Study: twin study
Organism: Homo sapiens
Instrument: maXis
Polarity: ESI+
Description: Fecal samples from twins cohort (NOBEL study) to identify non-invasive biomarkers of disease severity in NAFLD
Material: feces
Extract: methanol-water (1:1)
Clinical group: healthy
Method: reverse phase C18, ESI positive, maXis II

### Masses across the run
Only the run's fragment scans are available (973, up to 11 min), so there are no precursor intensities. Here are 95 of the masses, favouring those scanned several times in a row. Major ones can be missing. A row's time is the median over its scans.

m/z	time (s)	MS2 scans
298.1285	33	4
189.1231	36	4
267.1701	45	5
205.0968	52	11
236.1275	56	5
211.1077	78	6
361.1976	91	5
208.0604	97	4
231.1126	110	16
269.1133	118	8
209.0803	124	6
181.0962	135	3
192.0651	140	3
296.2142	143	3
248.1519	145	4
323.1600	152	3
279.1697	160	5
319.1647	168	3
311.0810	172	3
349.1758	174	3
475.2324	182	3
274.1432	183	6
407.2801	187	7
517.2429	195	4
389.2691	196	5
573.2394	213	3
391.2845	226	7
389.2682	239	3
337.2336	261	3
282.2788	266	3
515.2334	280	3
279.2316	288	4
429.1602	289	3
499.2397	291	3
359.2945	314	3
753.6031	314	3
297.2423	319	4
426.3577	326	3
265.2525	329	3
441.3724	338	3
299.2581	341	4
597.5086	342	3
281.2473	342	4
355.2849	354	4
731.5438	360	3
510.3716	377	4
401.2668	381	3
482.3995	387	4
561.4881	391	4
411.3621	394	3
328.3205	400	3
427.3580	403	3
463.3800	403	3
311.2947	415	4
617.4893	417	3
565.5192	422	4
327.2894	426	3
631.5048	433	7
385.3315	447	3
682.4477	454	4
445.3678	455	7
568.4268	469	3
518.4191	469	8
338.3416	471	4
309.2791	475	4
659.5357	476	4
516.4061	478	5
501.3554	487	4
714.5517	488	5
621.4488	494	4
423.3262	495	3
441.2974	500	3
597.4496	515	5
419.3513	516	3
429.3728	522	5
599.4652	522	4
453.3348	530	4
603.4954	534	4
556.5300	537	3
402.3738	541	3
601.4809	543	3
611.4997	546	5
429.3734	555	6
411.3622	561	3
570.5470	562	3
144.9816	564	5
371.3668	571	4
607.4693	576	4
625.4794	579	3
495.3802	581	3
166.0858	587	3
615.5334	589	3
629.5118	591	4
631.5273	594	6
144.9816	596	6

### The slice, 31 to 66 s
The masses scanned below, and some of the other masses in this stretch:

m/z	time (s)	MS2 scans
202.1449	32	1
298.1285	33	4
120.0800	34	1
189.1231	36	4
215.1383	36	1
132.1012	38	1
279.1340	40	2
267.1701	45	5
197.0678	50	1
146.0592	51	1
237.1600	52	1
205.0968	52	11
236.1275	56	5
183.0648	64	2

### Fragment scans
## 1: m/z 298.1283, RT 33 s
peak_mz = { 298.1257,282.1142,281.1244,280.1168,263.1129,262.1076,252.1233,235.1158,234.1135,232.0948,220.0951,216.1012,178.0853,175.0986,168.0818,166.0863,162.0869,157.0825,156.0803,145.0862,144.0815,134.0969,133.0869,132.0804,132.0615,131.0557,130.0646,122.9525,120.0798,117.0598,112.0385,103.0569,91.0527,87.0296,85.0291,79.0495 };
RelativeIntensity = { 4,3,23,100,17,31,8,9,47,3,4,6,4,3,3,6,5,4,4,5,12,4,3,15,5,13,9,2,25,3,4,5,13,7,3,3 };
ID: C14H20NO6+; most likely C14H19NO6 as [M+H]+. No structure assigned.
Possible structures for C14H19NO6 [M+H]+ (probability):
  O=C(O)C(Cc1ccccc1)NCC1(O)OCC(O)C1O 0.24
  O=C(O)C(Cc1ccccc1)NCC(=O)C(O)C(O)CO 0.19
  something else 0.57
Peaks:
  298.1257 = C14H20NO6+ (precursor)
  281.1244 = C14H19NO5+•
  280.1168 = C14H18NO5+ loss of H2O
  220.0951 = C12H14NO3+ loss of C2H6O3
  216.1012 = C13H14NO2+
  178.0853 = C10H12NO2+
  166.0863 = C9H12NO2+
  132.0804 = C9H10N+
  130.0646 = C9H8N+
  120.0798 = C8H10N+

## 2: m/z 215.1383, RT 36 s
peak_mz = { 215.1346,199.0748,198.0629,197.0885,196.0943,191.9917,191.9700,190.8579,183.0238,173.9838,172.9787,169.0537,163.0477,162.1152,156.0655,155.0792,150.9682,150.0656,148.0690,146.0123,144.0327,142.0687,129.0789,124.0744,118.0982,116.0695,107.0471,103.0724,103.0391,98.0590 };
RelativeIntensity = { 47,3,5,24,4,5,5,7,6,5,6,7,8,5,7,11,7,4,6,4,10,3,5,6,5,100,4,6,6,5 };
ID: C10H19N2O3+; most likely C10H18N2O3 as [M+H]+. No structure assigned. This scan alone may not settle the call.
Peaks:
  156.0655 = C7H10NO3+ loss of C3H9N
  124.0744 = C7H10NO+ loss of C3H9NO2
  116.0695 = C5H10NO2+ loss of C5H9NO
  103.0391 = C4H7O3+
  98.0590 = C5H8NO+

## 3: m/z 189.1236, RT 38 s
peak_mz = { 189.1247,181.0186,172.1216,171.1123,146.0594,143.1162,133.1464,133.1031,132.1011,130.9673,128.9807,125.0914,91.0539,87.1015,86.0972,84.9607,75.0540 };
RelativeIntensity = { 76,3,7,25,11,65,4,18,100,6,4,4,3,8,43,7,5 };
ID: Putatively Gly-Leu (C8H16N2O3, [M+H]+): CC(C)CC(NC(=O)CN)C(=O)O Stereochemistry is not determined.
Peaks:
  189.1247 = C8H17N2O3+ (precursor)
  171.1123 = C8H15N2O2+ loss of H2O
  132.1011 = C6H14NO2+ loss of C2H3NO

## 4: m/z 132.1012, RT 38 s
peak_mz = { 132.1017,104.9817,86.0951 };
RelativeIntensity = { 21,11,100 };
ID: Tentatively Leucine, CC(C)CC(N)C(=O)O or a related isomer (C6H13NO2, [M+H]+). Likely class: Carboxylic acids and derivatives. This scan alone may not settle the call.
Peaks:
  132.1017 = C6H14NO2+ (precursor)
  86.0951 = C5H12N+ loss of CH2O2

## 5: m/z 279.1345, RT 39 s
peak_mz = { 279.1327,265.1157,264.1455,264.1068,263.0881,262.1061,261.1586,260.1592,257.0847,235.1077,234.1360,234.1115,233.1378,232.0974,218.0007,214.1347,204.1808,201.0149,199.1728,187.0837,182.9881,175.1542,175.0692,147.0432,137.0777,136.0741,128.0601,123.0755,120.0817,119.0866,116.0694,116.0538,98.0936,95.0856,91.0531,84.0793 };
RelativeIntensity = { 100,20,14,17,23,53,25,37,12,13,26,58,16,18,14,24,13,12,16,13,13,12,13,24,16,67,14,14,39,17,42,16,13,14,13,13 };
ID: The ion is C14H19N2O4+. This scan alone may not settle the call.

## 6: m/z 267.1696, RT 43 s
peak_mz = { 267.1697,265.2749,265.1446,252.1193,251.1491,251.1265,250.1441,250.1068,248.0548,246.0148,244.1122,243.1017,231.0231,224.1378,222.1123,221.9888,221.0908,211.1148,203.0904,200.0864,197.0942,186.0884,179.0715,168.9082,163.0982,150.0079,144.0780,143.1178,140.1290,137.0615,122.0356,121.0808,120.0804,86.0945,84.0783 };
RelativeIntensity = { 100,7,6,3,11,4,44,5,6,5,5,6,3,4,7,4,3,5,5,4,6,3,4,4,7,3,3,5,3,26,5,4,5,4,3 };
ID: The ion is C14H23N2O3+. This scan alone may not settle the call.

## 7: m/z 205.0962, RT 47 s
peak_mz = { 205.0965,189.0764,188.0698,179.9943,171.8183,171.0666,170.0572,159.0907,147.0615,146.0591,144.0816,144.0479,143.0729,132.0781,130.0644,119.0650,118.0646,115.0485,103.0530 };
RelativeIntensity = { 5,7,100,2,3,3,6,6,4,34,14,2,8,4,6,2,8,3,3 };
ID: [M+H]+ of Tryptophan (C11H12N2O2); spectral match. NC(Cc1c[nH]c2ccccc12)C(=O)O Ambiguous: O=C(O)CNCc1c[nH]c2ccccc12 fits too.
Peaks:
  205.0965 = C11H13N2O2+ (precursor)
  188.0698 = C11H10NO2+ loss of NH3
  159.0907 = C10H11N2+ loss of CH2O2
  146.0591 = C9H8NO+ loss of C2H5NO
  130.0644 = C9H8N+ loss of C2H5NO2
  118.0646 = C8H8N+ loss of C3H5NO2

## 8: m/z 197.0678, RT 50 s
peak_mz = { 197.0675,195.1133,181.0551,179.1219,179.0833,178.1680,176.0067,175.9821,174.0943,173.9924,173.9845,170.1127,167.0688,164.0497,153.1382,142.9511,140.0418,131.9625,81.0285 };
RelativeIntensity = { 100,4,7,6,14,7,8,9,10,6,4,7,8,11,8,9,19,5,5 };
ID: Tentative composition C10H10N2NaO+. This ion alone may not settle the call.

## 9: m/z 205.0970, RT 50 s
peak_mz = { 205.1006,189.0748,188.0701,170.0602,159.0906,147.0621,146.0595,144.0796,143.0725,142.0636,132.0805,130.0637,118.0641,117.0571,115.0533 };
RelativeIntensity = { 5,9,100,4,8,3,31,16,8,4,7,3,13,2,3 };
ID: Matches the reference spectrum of Tryptophan. Formula C11H12N2O2, ion [M+H]+, structure NC(Cc1c[nH]c2ccccc12)C(=O)O. Alternative with the same formula: O=C(O)CNCc1c[nH]c2ccccc12.
Peaks:
  188.0701 = C11H10NO2+ loss of NH3
  170.0602 = C11H8NO+ loss of H2O + NH3
  159.0906 = C10H11N2+ loss of CH2O2
  146.0595 = C9H8NO+ loss of C2H5NO
  144.0796 = C10H10N+ loss of CH3NO2
  142.0636 = C10H8N+ loss of CH5NO2
  132.0805 = C9H10N+ loss of C2H3NO2
  130.0637 = C9H8N+ loss of C2H5NO2
  118.0641 = C8H8N+ loss of C3H5NO2
  115.0533 = C9H7+ loss of C2H6N2O2

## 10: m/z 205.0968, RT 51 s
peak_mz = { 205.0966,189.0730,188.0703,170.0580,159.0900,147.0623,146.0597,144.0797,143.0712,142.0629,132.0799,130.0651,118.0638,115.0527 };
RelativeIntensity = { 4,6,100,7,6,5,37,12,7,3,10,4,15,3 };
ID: C11H12N2O2, seen as [M+H]+. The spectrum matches Tryptophan, c1cccc2[nH]cc(CC(N)C(=O)O)c12 (MSI level 2). Ambiguous: O=C(O)CNCc1c[nH]c2ccccc12 fits too.
Peaks:
  205.0966 = C11H13N2O2+ (precursor)
  188.0703 = C11H10NO2+ loss of NH3
  159.0900 = C10H11N2+ loss of CH2O2
  146.0597 = C9H8NO+ loss of C2H5NO
  144.0797 = C10H10N+ loss of CH3NO2
  132.0799 = C9H10N+ loss of C2H3NO2
  130.0651 = C9H8N+ loss of C2H5NO2
  118.0638 = C8H8N+ loss of C3H5NO2
  115.0527 = C9H7+ loss of C2H6N2O2

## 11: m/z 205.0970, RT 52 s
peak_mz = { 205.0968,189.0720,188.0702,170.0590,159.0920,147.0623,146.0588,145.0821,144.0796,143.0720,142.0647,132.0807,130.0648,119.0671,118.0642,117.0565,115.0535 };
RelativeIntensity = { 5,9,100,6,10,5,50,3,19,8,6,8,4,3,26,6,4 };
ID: [M+H]+, C11H12N2O2, NC(Cc1c[nH]c2ccccc12)C(=O)O, Tryptophan [level 2] The isomer O=C(O)CNCc1c[nH]c2ccccc12 fits about as well.
Peaks:
  205.0968 = C11H13N2O2+ (precursor)
  188.0702 = C11H10NO2+ loss of NH3
  170.0590 = C11H8NO+ loss of H2O + NH3
  146.0588 = C9H8NO+ loss of C2H5NO
  144.0796 = C10H10N+ loss of CH3NO2
  142.0647 = C10H8N+ loss of CH5NO2
  132.0807 = C9H10N+ loss of C2H3NO2
  130.0648 = C9H8N+ loss of C2H5NO2
  118.0642 = C8H8N+ loss of C3H5NO2
  115.0535 = C9H7+ loss of C2H6N2O2

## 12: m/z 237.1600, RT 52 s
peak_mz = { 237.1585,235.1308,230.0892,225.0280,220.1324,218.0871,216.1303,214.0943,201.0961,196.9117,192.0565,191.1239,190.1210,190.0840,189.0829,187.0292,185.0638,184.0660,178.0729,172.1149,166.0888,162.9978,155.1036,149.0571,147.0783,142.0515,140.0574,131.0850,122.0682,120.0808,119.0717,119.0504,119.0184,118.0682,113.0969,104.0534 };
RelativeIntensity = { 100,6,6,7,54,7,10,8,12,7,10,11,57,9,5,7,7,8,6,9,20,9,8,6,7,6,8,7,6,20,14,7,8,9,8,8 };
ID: Tentative composition C13H21N2O2+.

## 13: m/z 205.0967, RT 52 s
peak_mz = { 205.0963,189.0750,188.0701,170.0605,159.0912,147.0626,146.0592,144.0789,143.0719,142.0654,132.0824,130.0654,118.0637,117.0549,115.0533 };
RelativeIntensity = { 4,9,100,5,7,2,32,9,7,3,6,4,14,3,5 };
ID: [M+H]+ of Tryptophan (C11H12N2O2); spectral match. NC(Cc1c[nH]c2ccccc12)C(=O)O The spectrum does not separate it from O=C(O)CNCc1c[nH]c2ccccc12.
Peaks:
  205.0963 = C11H13N2O2+ (precursor)
  188.0701 = C11H10NO2+ loss of NH3
  159.0912 = C10H11N2+ loss of CH2O2
  146.0592 = C9H8NO+ loss of C2H5NO
  142.0654 = C10H8N+ loss of CH5NO2
  130.0654 = C9H8N+ loss of C2H5NO2
  118.0637 = C8H8N+ loss of C3H5NO2
  115.0533 = C9H7+ loss of C2H6N2O2

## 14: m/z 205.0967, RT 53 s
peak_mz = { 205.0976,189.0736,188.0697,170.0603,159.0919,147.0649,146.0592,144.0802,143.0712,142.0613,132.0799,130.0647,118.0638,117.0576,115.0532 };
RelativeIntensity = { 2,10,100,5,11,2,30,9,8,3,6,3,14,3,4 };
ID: Tryptophan, C11H12N2O2, [M+H]+, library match (level 2). SMILES NC(Cc1c[nH]c2ccccc12)C(=O)O Could also be O=C(O)CNCc1c[nH]c2ccccc12.
Peaks:
  205.0976 = C11H13N2O2+ (precursor)
  188.0697 = C11H10NO2+ loss of NH3
  146.0592 = C9H8NO+ loss of C2H5NO
  144.0802 = C10H10N+ loss of CH3NO2
  132.0799 = C9H10N+ loss of C2H3NO2
  130.0647 = C9H8N+ loss of C2H5NO2
  118.0638 = C8H8N+ loss of C3H5NO2
  115.0532 = C9H7+ loss of C2H6N2O2

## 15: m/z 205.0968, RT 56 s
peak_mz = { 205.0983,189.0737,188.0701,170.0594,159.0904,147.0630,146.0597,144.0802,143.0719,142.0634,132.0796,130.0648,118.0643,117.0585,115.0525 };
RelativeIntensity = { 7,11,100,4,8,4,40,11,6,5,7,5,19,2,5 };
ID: [M+H]+ of Tryptophan (C11H12N2O2); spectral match. NC(Cc1c[nH]c2ccccc12)C(=O)O Alternative with the same formula: O=C(O)CNCc1c[nH]c2ccccc12.
Peaks:
  205.0983 = C11H13N2O2+ (precursor)
  188.0701 = C11H10NO2+ loss of NH3
  170.0594 = C11H8NO+ loss of H2O + NH3
  159.0904 = C10H11N2+ loss of CH2O2
  146.0597 = C9H8NO+ loss of C2H5NO
  144.0802 = C10H10N+ loss of CH3NO2
  132.0796 = C9H10N+ loss of C2H3NO2
  130.0648 = C9H8N+ loss of C2H5NO2
  118.0643 = C8H8N+ loss of C3H5NO2

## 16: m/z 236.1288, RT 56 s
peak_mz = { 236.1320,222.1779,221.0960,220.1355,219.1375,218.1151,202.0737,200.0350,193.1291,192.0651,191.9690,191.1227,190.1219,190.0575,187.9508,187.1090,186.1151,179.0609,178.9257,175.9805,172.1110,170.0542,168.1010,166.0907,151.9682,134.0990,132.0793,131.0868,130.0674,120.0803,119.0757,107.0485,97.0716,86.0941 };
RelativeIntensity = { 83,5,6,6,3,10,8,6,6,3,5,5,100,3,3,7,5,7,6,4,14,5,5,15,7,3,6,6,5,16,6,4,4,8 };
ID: Mass differences fit CH2O2 to 190.1219, CH2O2 + H2O to 172.1110. Formula candidates: C13H18NO3+, score 0.81. Top candidate: [M+H]+ of C13H17NO3. Under C13H18NO3+: fragment formulas: 190.1219 C12H16NO+, 172.1110 C12H14N+, 168.1010 C9H14NO2+, 132.0793 C9H10N+, 120.0803 C8H10N+, 107.0485 C7H7O+.

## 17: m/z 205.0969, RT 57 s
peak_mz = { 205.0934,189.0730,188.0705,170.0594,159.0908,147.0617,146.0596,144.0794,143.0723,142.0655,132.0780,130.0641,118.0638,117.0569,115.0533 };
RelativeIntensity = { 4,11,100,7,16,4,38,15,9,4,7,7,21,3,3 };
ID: [M+H]+ of Tryptophan (C11H12N2O2); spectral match. NC(Cc1c[nH]c2ccccc12)C(=O)O The isomer O=C(O)CNCc1c[nH]c2ccccc12 fits about as well.
Peaks:
  188.0705 = C11H10NO2+ loss of NH3
  170.0594 = C11H8NO+ loss of H2O + NH3
  159.0908 = C10H11N2+ loss of CH2O2
  146.0596 = C9H8NO+ loss of C2H5NO
  144.0794 = C10H10N+ loss of CH3NO2
  130.0641 = C9H8N+ loss of C2H5NO2
  118.0638 = C8H8N+ loss of C3H5NO2
  115.0533 = C9H7+ loss of C2H6N2O2

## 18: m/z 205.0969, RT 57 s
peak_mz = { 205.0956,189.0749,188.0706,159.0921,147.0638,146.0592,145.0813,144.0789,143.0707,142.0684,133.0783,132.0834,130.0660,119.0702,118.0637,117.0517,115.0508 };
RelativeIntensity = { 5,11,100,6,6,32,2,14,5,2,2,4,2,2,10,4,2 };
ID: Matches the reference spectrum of Tryptophan. Formula C11H12N2O2, ion [M+H]+, structure NC(Cc1c[nH]c2ccccc12)C(=O)O. Could also be O=C(O)CNCc1c[nH]c2ccccc12.
Peaks:
  205.0956 = C11H13N2O2+ (precursor)
  188.0706 = C11H10NO2+ loss of NH3
  146.0592 = C9H8NO+ loss of C2H5NO
  118.0637 = C8H8N+ loss of C3H5NO2

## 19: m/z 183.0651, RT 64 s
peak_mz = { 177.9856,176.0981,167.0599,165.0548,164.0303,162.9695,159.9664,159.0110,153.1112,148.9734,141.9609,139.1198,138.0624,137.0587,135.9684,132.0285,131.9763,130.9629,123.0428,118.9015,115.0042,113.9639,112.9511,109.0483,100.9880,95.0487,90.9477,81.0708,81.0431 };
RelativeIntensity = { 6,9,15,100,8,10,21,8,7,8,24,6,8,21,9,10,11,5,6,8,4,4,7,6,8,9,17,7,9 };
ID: C9H11O4+; most likely C9H10O4 as [M+H]+. No structure assigned.
Peaks:
  165.0548 = C9H9O3+ loss of H2O
  137.0587 = C8H9O2+ loss of CH2O2
  123.0428 = C7H7O2+ loss of C2H4O2
  95.0487 = C6H7O+ loss of C3H4O3

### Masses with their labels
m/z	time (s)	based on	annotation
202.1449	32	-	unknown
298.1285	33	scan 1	probably C14H19NO6 [M+H]+
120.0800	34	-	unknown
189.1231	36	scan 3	putatively Gly-Leu or an isomer, C8H16N2O3 [M+H]+
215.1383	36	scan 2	probably C10H18N2O3 [M+H]+
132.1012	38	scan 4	tentatively Leucine or an isomer, C6H13NO2 [M+H]+
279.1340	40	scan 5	probably C14H19N2O4+
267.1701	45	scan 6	probably C14H23N2O3+
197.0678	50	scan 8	tentatively C10H10N2NaO+
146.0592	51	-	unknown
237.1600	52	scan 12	tentatively C13H21N2O2+
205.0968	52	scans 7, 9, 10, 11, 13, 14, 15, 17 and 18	putatively Tryptophan or an isomer, C11H12N2O2 [M+H]+
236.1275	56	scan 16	unknown
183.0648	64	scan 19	probably C9H10O4 [M+H]+